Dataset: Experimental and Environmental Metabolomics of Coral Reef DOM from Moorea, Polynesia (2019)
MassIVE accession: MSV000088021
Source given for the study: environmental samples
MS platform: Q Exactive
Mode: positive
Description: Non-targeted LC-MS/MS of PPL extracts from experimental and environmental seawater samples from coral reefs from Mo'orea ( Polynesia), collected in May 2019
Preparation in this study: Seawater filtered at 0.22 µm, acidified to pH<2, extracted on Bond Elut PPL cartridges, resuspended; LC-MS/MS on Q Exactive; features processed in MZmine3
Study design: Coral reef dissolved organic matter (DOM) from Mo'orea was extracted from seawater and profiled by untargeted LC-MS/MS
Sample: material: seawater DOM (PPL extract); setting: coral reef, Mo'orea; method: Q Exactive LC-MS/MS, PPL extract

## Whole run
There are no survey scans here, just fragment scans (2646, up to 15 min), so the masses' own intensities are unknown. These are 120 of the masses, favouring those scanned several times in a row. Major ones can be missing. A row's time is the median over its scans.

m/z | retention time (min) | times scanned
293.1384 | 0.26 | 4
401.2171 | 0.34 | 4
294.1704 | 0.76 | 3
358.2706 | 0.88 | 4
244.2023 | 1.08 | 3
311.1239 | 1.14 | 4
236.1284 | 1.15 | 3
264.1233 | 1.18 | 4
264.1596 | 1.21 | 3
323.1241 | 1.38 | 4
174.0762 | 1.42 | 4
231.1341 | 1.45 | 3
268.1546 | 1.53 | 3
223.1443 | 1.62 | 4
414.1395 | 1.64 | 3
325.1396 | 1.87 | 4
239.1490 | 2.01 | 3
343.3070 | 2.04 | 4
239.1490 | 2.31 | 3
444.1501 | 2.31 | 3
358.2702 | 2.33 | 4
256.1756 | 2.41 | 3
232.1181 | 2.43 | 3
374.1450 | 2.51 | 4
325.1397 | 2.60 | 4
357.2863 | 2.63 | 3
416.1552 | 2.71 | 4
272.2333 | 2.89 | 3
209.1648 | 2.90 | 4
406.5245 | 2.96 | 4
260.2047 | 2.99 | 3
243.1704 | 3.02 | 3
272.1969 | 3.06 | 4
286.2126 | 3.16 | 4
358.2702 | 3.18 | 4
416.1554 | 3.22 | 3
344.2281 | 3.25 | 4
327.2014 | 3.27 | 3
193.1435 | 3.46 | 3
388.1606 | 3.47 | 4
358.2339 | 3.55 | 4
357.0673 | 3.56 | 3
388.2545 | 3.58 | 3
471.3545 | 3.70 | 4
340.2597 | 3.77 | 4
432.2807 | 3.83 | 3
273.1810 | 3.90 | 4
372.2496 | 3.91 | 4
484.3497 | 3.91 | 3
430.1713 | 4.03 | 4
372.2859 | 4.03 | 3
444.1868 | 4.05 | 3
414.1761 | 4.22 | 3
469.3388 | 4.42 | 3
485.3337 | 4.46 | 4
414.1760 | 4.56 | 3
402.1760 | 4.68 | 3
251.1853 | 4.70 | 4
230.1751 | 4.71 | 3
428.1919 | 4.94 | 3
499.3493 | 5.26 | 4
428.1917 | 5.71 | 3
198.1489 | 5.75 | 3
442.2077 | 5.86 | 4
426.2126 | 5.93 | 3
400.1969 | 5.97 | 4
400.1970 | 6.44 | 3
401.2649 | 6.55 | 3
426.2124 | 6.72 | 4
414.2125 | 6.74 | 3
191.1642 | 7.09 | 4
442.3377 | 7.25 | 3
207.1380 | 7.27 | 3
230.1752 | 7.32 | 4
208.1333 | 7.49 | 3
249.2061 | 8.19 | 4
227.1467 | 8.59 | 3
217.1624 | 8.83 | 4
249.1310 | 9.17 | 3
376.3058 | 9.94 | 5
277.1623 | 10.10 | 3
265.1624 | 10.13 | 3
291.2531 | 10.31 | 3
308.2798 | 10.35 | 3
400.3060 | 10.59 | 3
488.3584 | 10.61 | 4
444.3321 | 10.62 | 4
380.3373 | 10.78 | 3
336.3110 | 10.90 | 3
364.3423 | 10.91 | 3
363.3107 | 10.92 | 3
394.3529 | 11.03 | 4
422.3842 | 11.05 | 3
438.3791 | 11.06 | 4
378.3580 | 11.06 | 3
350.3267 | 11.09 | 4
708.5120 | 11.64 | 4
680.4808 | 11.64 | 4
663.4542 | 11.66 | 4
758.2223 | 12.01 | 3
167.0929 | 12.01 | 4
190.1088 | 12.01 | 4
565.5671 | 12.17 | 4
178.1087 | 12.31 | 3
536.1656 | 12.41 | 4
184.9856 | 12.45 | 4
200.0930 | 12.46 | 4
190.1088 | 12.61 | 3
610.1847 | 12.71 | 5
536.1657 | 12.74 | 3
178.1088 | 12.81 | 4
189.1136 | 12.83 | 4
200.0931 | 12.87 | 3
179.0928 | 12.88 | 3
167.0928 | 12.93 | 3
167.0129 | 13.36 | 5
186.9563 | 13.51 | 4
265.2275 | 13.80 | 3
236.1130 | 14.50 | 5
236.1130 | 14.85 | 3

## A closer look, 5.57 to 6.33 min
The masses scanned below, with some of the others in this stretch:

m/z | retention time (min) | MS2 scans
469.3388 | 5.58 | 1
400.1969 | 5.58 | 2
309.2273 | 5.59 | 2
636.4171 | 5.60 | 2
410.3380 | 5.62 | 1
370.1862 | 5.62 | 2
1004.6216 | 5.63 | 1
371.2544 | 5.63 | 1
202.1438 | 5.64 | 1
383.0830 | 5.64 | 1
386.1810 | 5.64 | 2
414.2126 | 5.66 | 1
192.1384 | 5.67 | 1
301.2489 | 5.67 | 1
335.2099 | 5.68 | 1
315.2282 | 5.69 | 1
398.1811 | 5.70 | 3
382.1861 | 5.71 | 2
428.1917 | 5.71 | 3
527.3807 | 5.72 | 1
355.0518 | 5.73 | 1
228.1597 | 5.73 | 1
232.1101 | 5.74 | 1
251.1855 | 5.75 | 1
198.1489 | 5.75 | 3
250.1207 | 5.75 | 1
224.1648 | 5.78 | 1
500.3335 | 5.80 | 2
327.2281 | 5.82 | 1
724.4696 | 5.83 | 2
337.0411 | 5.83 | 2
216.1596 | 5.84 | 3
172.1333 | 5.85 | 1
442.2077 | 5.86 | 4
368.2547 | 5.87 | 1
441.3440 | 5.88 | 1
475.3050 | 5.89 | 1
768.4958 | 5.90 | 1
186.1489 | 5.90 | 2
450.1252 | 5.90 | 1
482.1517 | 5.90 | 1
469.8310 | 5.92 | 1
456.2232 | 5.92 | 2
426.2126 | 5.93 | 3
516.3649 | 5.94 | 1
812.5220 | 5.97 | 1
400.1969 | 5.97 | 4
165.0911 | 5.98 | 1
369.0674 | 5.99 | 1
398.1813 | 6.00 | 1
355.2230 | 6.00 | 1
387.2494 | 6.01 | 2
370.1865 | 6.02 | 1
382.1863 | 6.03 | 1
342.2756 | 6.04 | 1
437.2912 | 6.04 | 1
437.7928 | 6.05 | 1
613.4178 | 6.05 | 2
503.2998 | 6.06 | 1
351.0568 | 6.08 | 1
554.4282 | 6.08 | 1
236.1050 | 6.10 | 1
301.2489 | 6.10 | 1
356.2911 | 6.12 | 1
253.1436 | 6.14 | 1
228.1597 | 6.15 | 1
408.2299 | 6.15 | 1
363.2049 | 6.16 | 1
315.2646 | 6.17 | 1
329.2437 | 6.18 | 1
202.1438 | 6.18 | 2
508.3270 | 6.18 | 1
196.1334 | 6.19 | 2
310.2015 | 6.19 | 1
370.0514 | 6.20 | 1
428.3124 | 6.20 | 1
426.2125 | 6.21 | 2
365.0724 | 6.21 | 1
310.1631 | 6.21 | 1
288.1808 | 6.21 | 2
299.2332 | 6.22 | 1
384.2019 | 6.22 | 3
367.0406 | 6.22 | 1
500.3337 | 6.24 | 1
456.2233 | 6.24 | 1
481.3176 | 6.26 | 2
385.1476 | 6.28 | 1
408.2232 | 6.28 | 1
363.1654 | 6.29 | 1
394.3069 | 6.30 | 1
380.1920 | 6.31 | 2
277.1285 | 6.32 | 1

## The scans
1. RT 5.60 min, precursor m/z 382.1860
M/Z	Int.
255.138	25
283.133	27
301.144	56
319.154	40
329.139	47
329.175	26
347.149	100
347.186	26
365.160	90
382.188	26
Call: Assigned product ions: 365.160 C19H25O7+, 347.149 C19H23O6+, 329.139 C19H21O5+, 301.144 C18H21O4+. Ion C19H28NO7+, likely [M+NH4]+ of C19H24O7; structure open. Estimated probability 0.98.

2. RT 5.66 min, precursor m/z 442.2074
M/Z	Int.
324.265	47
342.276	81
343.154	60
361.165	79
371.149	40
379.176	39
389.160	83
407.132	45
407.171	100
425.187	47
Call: Fragments: 407.171 C21H27O8+, 389.160 C21H25O7+, 361.165 C20H25O6+. Ion formula C21H32NO9+; adduct and structure open. Estimated probability 0.99.

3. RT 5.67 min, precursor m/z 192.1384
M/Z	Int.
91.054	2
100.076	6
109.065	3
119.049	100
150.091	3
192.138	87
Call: Fragment formulas: 119.049 C8H7O+, 100.076 C5H10NO+. Ion formula C12H18NO+; adduct and structure open. Estimated probability 1.00. Likely class: Benzene and substituted derivatives.

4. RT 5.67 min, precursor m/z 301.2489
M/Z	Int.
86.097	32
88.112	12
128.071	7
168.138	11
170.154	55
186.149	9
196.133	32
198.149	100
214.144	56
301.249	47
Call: Assigned ions: 214.144 C11H20NO3+, 198.149 C11H20NO2+. Ion C16H33N2O3+, likely [M+H]+ of C16H32N2O3; structure open. Estimated probability 0.99. Likely class: Fatty Acyls.
Candidates for C16H32N2O3 [M+H]+, with the chance of each:
- CCCCCNC(=O)CCCCC(=O)NCCCCCO (in silico) (18%)
- something else (82%)

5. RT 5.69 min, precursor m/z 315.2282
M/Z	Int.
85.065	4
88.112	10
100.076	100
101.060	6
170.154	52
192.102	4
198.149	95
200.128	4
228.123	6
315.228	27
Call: Assigned ions: 198.149 C11H20NO2+, 170.154 C10H20NO+, 100.076 C5H10NO+. Ion C16H31N2O4+, likely [M+H]+ of C16H30N2O4; structure open. Estimated probability 0.98.
Candidates for C16H30N2O4 [M+H]+, with the chance of each:
- CCCCCNC(=O)CCCCC(=O)NCCCCC(=O)O (in silico) (11%)
- something else (89%)

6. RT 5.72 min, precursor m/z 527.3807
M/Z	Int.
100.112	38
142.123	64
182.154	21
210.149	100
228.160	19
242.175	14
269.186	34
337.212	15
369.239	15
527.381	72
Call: Ion C27H51N4O6+, likely [M+H]+ of C27H50N4O6; structure open. Estimated probability 0.99. Likely class: Fatty Acyls.
Candidates for C27H50N4O6 [M+H]+, with the chance of each:
- COC(=O)CCCCC(=O)NCCCCCCNC(=O)CCCCC(=O)NCCCCCCNC(C)=O (in silico) (13%)
- something else (87%)

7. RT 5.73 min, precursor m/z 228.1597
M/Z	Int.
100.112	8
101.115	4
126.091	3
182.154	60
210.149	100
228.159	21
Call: Ion formula C12H22NO3+; adduct and structure open. Estimated probability 1.00.

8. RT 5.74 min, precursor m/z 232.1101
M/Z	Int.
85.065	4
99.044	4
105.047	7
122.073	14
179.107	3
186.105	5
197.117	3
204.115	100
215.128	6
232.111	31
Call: Ion formula C11H19ClNO2+; adduct and structure open. Estimated probability 0.91.

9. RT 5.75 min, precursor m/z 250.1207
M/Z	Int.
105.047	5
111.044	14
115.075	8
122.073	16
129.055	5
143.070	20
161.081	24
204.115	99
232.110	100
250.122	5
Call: Ion C11H21ClNO3+, likely [M+H]+ of C11H20ClNO3; structure open. Estimated probability 0.95. Likely class: Fatty Acyls.
Candidates for C11H20ClNO3 [M+H]+, with the chance of each:
- O=C(O)CCCCC(=O)NCCCCCCl (in silico) (21%)
- something else (79%)

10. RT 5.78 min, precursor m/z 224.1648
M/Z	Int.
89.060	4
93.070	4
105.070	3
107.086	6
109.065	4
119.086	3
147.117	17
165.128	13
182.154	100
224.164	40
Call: Fragment formulas: 182.154 C11H20NO+, 165.128 C11H17O+, 147.117 C11H15+, 107.086 C8H11+. Ion formula C13H22NO2+; adduct and structure open. Estimated probability 0.99.

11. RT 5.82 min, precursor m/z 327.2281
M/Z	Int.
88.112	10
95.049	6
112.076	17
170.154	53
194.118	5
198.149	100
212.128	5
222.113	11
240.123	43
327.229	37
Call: Fragment formulas: 240.123 C12H18NO4+, 198.149 C11H20NO2+, 170.154 C10H20NO+, 112.076 C6H10NO+, 95.049 C6H7O+, 88.112 C5H14N+. Ion formula C17H31N2O4+; adduct and structure open. Estimated probability 0.99.

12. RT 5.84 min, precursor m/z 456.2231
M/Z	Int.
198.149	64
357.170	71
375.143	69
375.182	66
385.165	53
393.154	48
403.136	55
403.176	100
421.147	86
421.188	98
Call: Ion formula C22H34NO9+; adduct and structure open. Estimated probability 0.98.

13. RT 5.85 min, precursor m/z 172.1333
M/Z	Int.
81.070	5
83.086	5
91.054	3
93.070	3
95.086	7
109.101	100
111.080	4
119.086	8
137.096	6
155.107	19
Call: Ion C9H18NO2+, likely [M+NH4]+ of C9H14O2; structure open. Estimated probability 0.83.

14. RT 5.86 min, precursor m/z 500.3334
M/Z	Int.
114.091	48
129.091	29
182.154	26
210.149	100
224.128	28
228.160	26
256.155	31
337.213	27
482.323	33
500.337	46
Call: Ion C25H46N3O7+, likely [M+H]+ of C25H45N3O7; structure open. Estimated probability 0.98.

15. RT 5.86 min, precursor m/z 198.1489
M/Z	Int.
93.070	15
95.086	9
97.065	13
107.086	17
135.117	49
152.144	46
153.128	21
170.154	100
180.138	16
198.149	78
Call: Fragment formulas: 170.154 C10H20NO+, 153.128 C10H17O+, 152.144 C10H18N+, 135.117 C10H15+. Ion formula C11H20NO2+; adduct and structure open. Estimated probability 1.00.

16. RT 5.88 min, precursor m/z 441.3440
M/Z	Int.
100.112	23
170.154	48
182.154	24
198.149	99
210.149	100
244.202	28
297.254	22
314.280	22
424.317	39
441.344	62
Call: Fragment formulas: 210.149 C12H20NO2+, 198.149 C11H20NO2+, 170.154 C10H20NO+. Ion C23H45N4O4+, likely [M+H]+ of C23H44N4O4; structure open. Estimated probability 0.98.

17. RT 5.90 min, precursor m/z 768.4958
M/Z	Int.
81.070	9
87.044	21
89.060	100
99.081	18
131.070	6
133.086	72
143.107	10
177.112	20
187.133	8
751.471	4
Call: Ion C34H74NO17+, likely [M+NH4]+ of C34H70O17; structure open. Estimated probability 0.92. Likely class: Organooxygen compounds.
Candidates for C34H70O17 [M+NH4]+, with the chance of each:
- CCC(CO)(COCCOCCOCCOCCOCCOCCOCCO)COCCOCCOCCOCCOCCOCCOCCO (in silico) (7%)
- CCC(COCCOCCOCCOCCO)(COCCOCCOCCOCCOCCO)COCCOCCOCCOCCOCCO (in silico) (4%)
- something else (89%)

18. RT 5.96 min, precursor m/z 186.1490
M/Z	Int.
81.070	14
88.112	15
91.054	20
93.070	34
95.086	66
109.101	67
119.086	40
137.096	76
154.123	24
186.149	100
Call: Ion formula C10H20NO2+; adduct and structure open. Estimated probability 1.00.

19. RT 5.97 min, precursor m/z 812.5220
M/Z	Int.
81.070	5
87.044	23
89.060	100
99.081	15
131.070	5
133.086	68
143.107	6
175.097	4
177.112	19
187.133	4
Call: Ion C36H78NO18+, likely [M+NH4]+ of C36H74O18; structure open. Estimated probability 0.91.

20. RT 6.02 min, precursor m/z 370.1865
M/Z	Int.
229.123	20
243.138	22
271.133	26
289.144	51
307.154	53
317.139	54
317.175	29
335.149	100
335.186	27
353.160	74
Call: Fragments: 353.160 C18H25O7+, 335.149 C18H23O6+, 317.139 C18H21O5+. Ion C18H28NO7+, likely [M+NH4]+ of C18H24O7; structure open. Estimated probability 0.98.

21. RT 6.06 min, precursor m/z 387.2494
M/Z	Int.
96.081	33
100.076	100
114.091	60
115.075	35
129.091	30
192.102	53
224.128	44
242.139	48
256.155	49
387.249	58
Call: Ion C19H35N2O6+, likely [M+H]+ of C19H34N2O6; structure open. Estimated probability 0.99.

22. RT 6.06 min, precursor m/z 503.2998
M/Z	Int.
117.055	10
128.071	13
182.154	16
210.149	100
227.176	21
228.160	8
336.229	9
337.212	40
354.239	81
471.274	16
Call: Neutral losses: CH4O to 471.274. Low-mass fragments fit 128.071 C6H10NO2+, 117.055 C5H9O3+.

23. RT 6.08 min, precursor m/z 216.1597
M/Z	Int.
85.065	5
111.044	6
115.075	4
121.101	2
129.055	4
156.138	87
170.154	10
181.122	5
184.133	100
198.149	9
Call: Ion C11H22NO3+, likely [M+H]+ of C11H21NO3; structure open. Estimated probability 0.99. Likely class: Fatty Acyls.

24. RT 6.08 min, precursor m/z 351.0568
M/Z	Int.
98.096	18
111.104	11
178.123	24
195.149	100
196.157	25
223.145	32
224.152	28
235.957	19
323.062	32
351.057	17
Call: Neutral losses: CO to 323.062. Low-mass fragments fit 98.096 C6H12N+.

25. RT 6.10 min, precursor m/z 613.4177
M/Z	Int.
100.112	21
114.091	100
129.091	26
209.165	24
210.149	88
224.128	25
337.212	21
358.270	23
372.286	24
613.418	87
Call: Peaks explained: 210.149 C12H20NO2+, 129.091 C7H13O2+, 114.091 C6H12NO+. Ion C31H57N4O8+, likely [M+H]+ of C31H56N4O8; structure open. Estimated probability 0.96.

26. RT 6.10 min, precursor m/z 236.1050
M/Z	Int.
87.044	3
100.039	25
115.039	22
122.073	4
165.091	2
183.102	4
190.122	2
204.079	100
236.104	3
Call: Neutral losses: CH4O to 204.079. Ion C10H19ClNO3+, likely [M+H]+ of C10H18ClNO3; structure open. Estimated probability 0.81. Likely class: Fatty Acyls.
Candidates for C10H18ClNO3 [M+H]+, with the chance of each:
- COC(=O)CCC(=O)NCCCCCCl (in silico) (23%)
- something else (77%)

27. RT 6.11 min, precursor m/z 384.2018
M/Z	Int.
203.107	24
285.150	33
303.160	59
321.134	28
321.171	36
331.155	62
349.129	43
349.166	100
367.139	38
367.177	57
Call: Fragments: 331.155 C19H23O5+, 321.134 C17H21O6+, 303.160 C18H23O4+, 285.150 C18H21O3+, 203.107 C13H15O2+. Ion C19H30NO7+, likely [M+NH4]+ of C19H26O7; structure open.

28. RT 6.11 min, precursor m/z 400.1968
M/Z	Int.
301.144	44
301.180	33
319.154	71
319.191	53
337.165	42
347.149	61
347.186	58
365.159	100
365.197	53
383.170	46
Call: Fragment formulas: 365.159 C19H25O7+, 347.149 C19H23O6+, 319.154 C18H23O5+. Ion C19H30NO8+, likely [M+NH4]+ of C19H26O8; structure open. Estimated probability 0.98.

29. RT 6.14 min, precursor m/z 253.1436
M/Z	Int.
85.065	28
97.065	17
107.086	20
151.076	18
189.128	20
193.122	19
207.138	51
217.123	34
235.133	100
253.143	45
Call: Ion C14H21O4+, likely [M+H]+ of C14H20O4; structure open. Estimated probability 0.87.

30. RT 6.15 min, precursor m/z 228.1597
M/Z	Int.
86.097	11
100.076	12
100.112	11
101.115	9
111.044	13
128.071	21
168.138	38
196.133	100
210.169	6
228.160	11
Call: Ion formula C12H22NO3+; adduct and structure open. Estimated probability 1.00. Likely class: Fatty Acyls.

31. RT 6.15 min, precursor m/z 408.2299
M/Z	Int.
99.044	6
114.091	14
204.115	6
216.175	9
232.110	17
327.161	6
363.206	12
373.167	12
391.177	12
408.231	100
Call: Low-mass fragments fit 114.091 C6H12NO+, 99.044 C5H7O2+.

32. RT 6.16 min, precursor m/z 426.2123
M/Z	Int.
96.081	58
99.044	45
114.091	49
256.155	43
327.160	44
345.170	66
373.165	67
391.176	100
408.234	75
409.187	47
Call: Assigned ions: 391.176 C21H27O7+, 373.165 C21H25O6+. Ion formula C21H32NO8+; adduct and structure open. Estimated probability 0.99.

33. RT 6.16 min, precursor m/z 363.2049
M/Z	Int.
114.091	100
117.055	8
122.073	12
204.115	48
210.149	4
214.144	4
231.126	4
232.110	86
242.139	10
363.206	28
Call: Tentative composition C18H32KN2O3+. Another ion of the same compound would help confirm this. Estimated probability 0.55.

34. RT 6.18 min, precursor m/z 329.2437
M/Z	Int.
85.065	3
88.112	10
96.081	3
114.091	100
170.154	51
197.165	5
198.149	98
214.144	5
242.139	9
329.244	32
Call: Ion C17H33N2O4+, likely [M+H]+ of C17H32N2O4; structure open. Estimated probability 1.00.
Candidates for C17H32N2O4 [M+H]+, with the chance of each:
- CCCCCNC(=O)CCCCC(=O)NCCCCCC(=O)O (in silico) (21%)
- something else (79%)

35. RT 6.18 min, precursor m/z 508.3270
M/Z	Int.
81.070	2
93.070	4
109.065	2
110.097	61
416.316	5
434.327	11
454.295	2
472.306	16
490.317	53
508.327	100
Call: Fragment formulas: 490.317 C28H44NO6+, 472.306 C28H42NO5+, 434.327 C26H44NO4+, 110.097 C7H12N+. Ion formula C28H46NO7+; adduct and structure open. Estimated probability 1.00.

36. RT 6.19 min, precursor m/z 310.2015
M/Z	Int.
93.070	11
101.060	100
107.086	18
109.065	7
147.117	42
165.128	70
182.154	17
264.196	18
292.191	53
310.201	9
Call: Fragment formulas: 292.191 C17H26NO3+, 264.196 C16H26NO2+, 165.128 C11H17O+, 147.117 C11H15+, 107.086 C8H11+, 101.060 C5H9O2+. Ion formula C17H28NO4+; adduct and structure open. Estimated probability 1.00.

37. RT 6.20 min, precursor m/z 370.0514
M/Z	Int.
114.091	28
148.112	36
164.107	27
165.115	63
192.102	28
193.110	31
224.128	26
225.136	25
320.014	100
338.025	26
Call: Neutral losses: CH4O to 338.025. Low-mass fragments fit 164.107 C10H14NO+, 148.112 C10H14N+, 114.091 C6H12NO+. Ranked ion formulas (unconfirmed): C16H17ClNO5S+, score 0.16.

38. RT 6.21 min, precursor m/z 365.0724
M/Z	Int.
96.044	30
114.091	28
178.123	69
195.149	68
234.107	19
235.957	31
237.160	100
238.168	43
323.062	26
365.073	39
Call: Neutral losses: C2H2O to 323.062. Low-mass fragments fit 114.091 C6H12NO+, 96.044 C5H6NO+.

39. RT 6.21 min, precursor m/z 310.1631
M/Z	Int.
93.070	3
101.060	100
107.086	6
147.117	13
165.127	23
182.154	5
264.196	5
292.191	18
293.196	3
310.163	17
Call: Ion C14H25NNaO5+, likely [M+Na]+ of C14H25NO5; structure open. Estimated probability 0.88. Likely class: Fatty Acyls. Another ion of the same compound would help confirm this.

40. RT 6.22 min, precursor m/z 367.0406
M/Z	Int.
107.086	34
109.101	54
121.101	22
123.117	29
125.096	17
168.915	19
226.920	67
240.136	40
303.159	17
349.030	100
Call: Neutral losses: H2O to 349.030. Low-mass fragments fit 125.096 C8H13O+, 123.117 C9H15+, 121.101 C9H13+, 109.101 C8H13+, 107.086 C8H11+.

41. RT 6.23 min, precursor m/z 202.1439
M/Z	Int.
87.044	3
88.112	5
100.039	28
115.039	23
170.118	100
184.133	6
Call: Ion C10H20NO3+, likely [M+H]+ of C10H19NO3; structure open. Estimated probability 0.99. Likely class: Fatty Acyls.
Candidates for C10H19NO3 [M+H]+, with the chance of each:
- methyl 4-(3-methylbutylamino)-4-oxobutanoate, COC(=O)CCC(=O)NCCC(C)C (14%)
- methyl 4-oxo-4-(pentylamino)butanoate, CCCCCNC(=O)CCC(=O)OC (12%)
- something else (74%)

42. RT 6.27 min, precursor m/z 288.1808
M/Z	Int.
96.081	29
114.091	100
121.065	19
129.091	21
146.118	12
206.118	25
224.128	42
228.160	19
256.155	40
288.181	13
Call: Appears at about the same time as scan 39, and the two masses fit one molecule, C14H25NO5, as [M+Na]+ there and [M+H]+ here. That would make the ion C14H26NO5+.

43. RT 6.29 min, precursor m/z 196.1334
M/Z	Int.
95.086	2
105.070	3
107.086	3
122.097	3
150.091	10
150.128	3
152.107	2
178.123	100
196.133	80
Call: Ion formula C11H18NO2+; adduct and structure open. Estimated probability 1.00.

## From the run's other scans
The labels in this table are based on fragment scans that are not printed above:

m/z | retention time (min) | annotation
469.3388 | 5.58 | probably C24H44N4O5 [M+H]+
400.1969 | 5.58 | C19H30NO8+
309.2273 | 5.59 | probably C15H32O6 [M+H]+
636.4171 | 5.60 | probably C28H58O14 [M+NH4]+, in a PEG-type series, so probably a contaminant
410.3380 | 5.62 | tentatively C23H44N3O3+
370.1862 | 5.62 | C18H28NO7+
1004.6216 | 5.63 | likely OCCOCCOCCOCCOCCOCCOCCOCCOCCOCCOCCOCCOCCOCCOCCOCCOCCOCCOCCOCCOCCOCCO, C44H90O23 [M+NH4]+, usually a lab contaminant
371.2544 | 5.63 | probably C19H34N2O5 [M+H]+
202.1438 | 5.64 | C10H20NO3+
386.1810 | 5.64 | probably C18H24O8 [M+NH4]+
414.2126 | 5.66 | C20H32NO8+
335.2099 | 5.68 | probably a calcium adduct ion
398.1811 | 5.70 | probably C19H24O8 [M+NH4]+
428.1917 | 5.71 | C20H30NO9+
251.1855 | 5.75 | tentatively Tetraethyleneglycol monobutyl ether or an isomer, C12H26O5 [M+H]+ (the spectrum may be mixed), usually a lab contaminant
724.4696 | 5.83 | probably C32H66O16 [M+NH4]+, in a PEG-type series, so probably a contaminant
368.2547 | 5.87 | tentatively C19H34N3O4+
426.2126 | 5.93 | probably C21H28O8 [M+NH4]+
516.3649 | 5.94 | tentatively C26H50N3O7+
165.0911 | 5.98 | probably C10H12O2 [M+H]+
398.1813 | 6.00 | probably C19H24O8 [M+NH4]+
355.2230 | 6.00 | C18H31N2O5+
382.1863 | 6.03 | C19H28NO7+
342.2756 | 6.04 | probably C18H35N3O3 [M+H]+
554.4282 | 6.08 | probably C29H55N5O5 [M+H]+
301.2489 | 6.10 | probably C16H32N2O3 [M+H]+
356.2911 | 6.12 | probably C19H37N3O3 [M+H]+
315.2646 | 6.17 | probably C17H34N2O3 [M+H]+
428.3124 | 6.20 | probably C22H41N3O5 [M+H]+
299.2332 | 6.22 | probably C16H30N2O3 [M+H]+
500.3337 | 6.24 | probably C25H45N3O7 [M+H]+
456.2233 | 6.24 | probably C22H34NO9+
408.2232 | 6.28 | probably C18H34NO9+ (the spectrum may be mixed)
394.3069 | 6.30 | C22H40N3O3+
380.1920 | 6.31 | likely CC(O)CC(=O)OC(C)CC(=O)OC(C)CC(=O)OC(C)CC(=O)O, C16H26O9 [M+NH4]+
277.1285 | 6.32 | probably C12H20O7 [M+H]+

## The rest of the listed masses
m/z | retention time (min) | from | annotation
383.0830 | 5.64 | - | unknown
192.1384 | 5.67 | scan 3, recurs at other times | C12H18NO+ (perhaps background, or a peak's tail)
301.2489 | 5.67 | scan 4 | probably C16H32N2O3 [M+H]+
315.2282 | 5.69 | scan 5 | probably C16H30N2O4 [M+H]+
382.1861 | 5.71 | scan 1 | probably C19H24O7 [M+NH4]+
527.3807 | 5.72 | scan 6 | probably C27H50N4O6 [M+H]+
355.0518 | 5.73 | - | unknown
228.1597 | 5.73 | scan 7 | C12H22NO3+
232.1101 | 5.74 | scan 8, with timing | probably [M+H-H2O]+ of the molecule that gives 250.1207 (C11H20ClNO3)
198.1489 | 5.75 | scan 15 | C11H20NO2+
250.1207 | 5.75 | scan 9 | probably C11H20ClNO3 [M+H]+
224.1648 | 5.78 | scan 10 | C13H22NO2+
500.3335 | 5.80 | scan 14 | probably C25H45N3O7 [M+H]+
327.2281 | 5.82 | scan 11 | C17H31N2O4+
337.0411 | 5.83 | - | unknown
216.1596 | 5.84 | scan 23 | probably C11H21NO3 [M+H]+
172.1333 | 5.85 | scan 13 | probably C9H14O2 [M+NH4]+
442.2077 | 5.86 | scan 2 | C21H32NO9+
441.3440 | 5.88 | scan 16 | probably C23H44N4O4 [M+H]+
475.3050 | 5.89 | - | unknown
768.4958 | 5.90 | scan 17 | probably C34H70O17 [M+NH4]+, in a PEG-type series, so probably a contaminant
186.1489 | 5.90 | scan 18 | C10H20NO2+
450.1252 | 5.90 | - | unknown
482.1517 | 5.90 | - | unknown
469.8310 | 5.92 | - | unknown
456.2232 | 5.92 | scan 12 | C22H34NO9+
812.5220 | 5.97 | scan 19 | probably C36H74O18 [M+NH4]+, in a PEG-type series, so probably a contaminant
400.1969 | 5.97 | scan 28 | probably C19H26O8 [M+NH4]+
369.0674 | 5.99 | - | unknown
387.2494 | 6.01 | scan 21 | probably C19H34N2O6 [M+H]+
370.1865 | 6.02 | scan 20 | probably C18H24O7 [M+NH4]+
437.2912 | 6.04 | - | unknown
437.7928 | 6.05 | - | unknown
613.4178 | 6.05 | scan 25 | probably C31H56N4O8 [M+H]+
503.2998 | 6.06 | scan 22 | unknown
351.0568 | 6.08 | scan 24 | unknown
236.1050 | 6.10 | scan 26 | probably C10H18ClNO3 [M+H]+
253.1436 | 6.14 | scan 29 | probably C14H20O4 [M+H]+
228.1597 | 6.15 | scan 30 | C12H22NO3+
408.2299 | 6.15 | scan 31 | unknown
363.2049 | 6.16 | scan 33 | tentatively C18H32KN2O3+
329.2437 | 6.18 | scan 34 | probably C17H32N2O4 [M+H]+
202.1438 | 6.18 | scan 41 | probably C10H19NO3 [M+H]+
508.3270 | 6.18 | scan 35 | C28H46NO7+
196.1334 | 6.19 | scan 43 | C11H18NO2+
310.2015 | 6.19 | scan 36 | C17H28NO4+
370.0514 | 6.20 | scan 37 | unknown
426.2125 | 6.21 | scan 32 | C21H32NO8+
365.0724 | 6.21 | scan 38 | unknown
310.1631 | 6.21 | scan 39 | probably C14H25NO5 [M+Na]+
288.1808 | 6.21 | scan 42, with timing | probably [M+H]+ of the molecule that gives 310.1631 (C14H25NO5)
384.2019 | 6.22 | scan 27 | probably C19H26O7 [M+NH4]+
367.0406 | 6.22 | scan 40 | unknown
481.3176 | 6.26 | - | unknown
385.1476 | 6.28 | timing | probably [M+Na]+ of the molecule that gives 380.1920 (C16H26O9)
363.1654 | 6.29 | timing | probably [M+H]+ of the molecule that gives 380.1920 (C16H26O9)

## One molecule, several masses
- At 5.75 min, 2 masses probably come from one molecule, C11H20ClNO3: 250.1207 [M+H]+ and 232.1101 [M+H-H2O]+.
- At 6.21 min, 2 masses probably come from one molecule, C14H25NO5: 310.1631 [M+Na]+ and 288.1808 [M+H]+.
- At 6.31 min, 3 masses probably come from one molecule, likely CC(O)CC(=O)OC(C)CC(=O)OC(C)CC(=O)OC(C)CC(=O)O (C16H26O9): 380.1920 [M+NH4]+, 363.1654 [M+H]+ and 385.1476 [M+Na]+.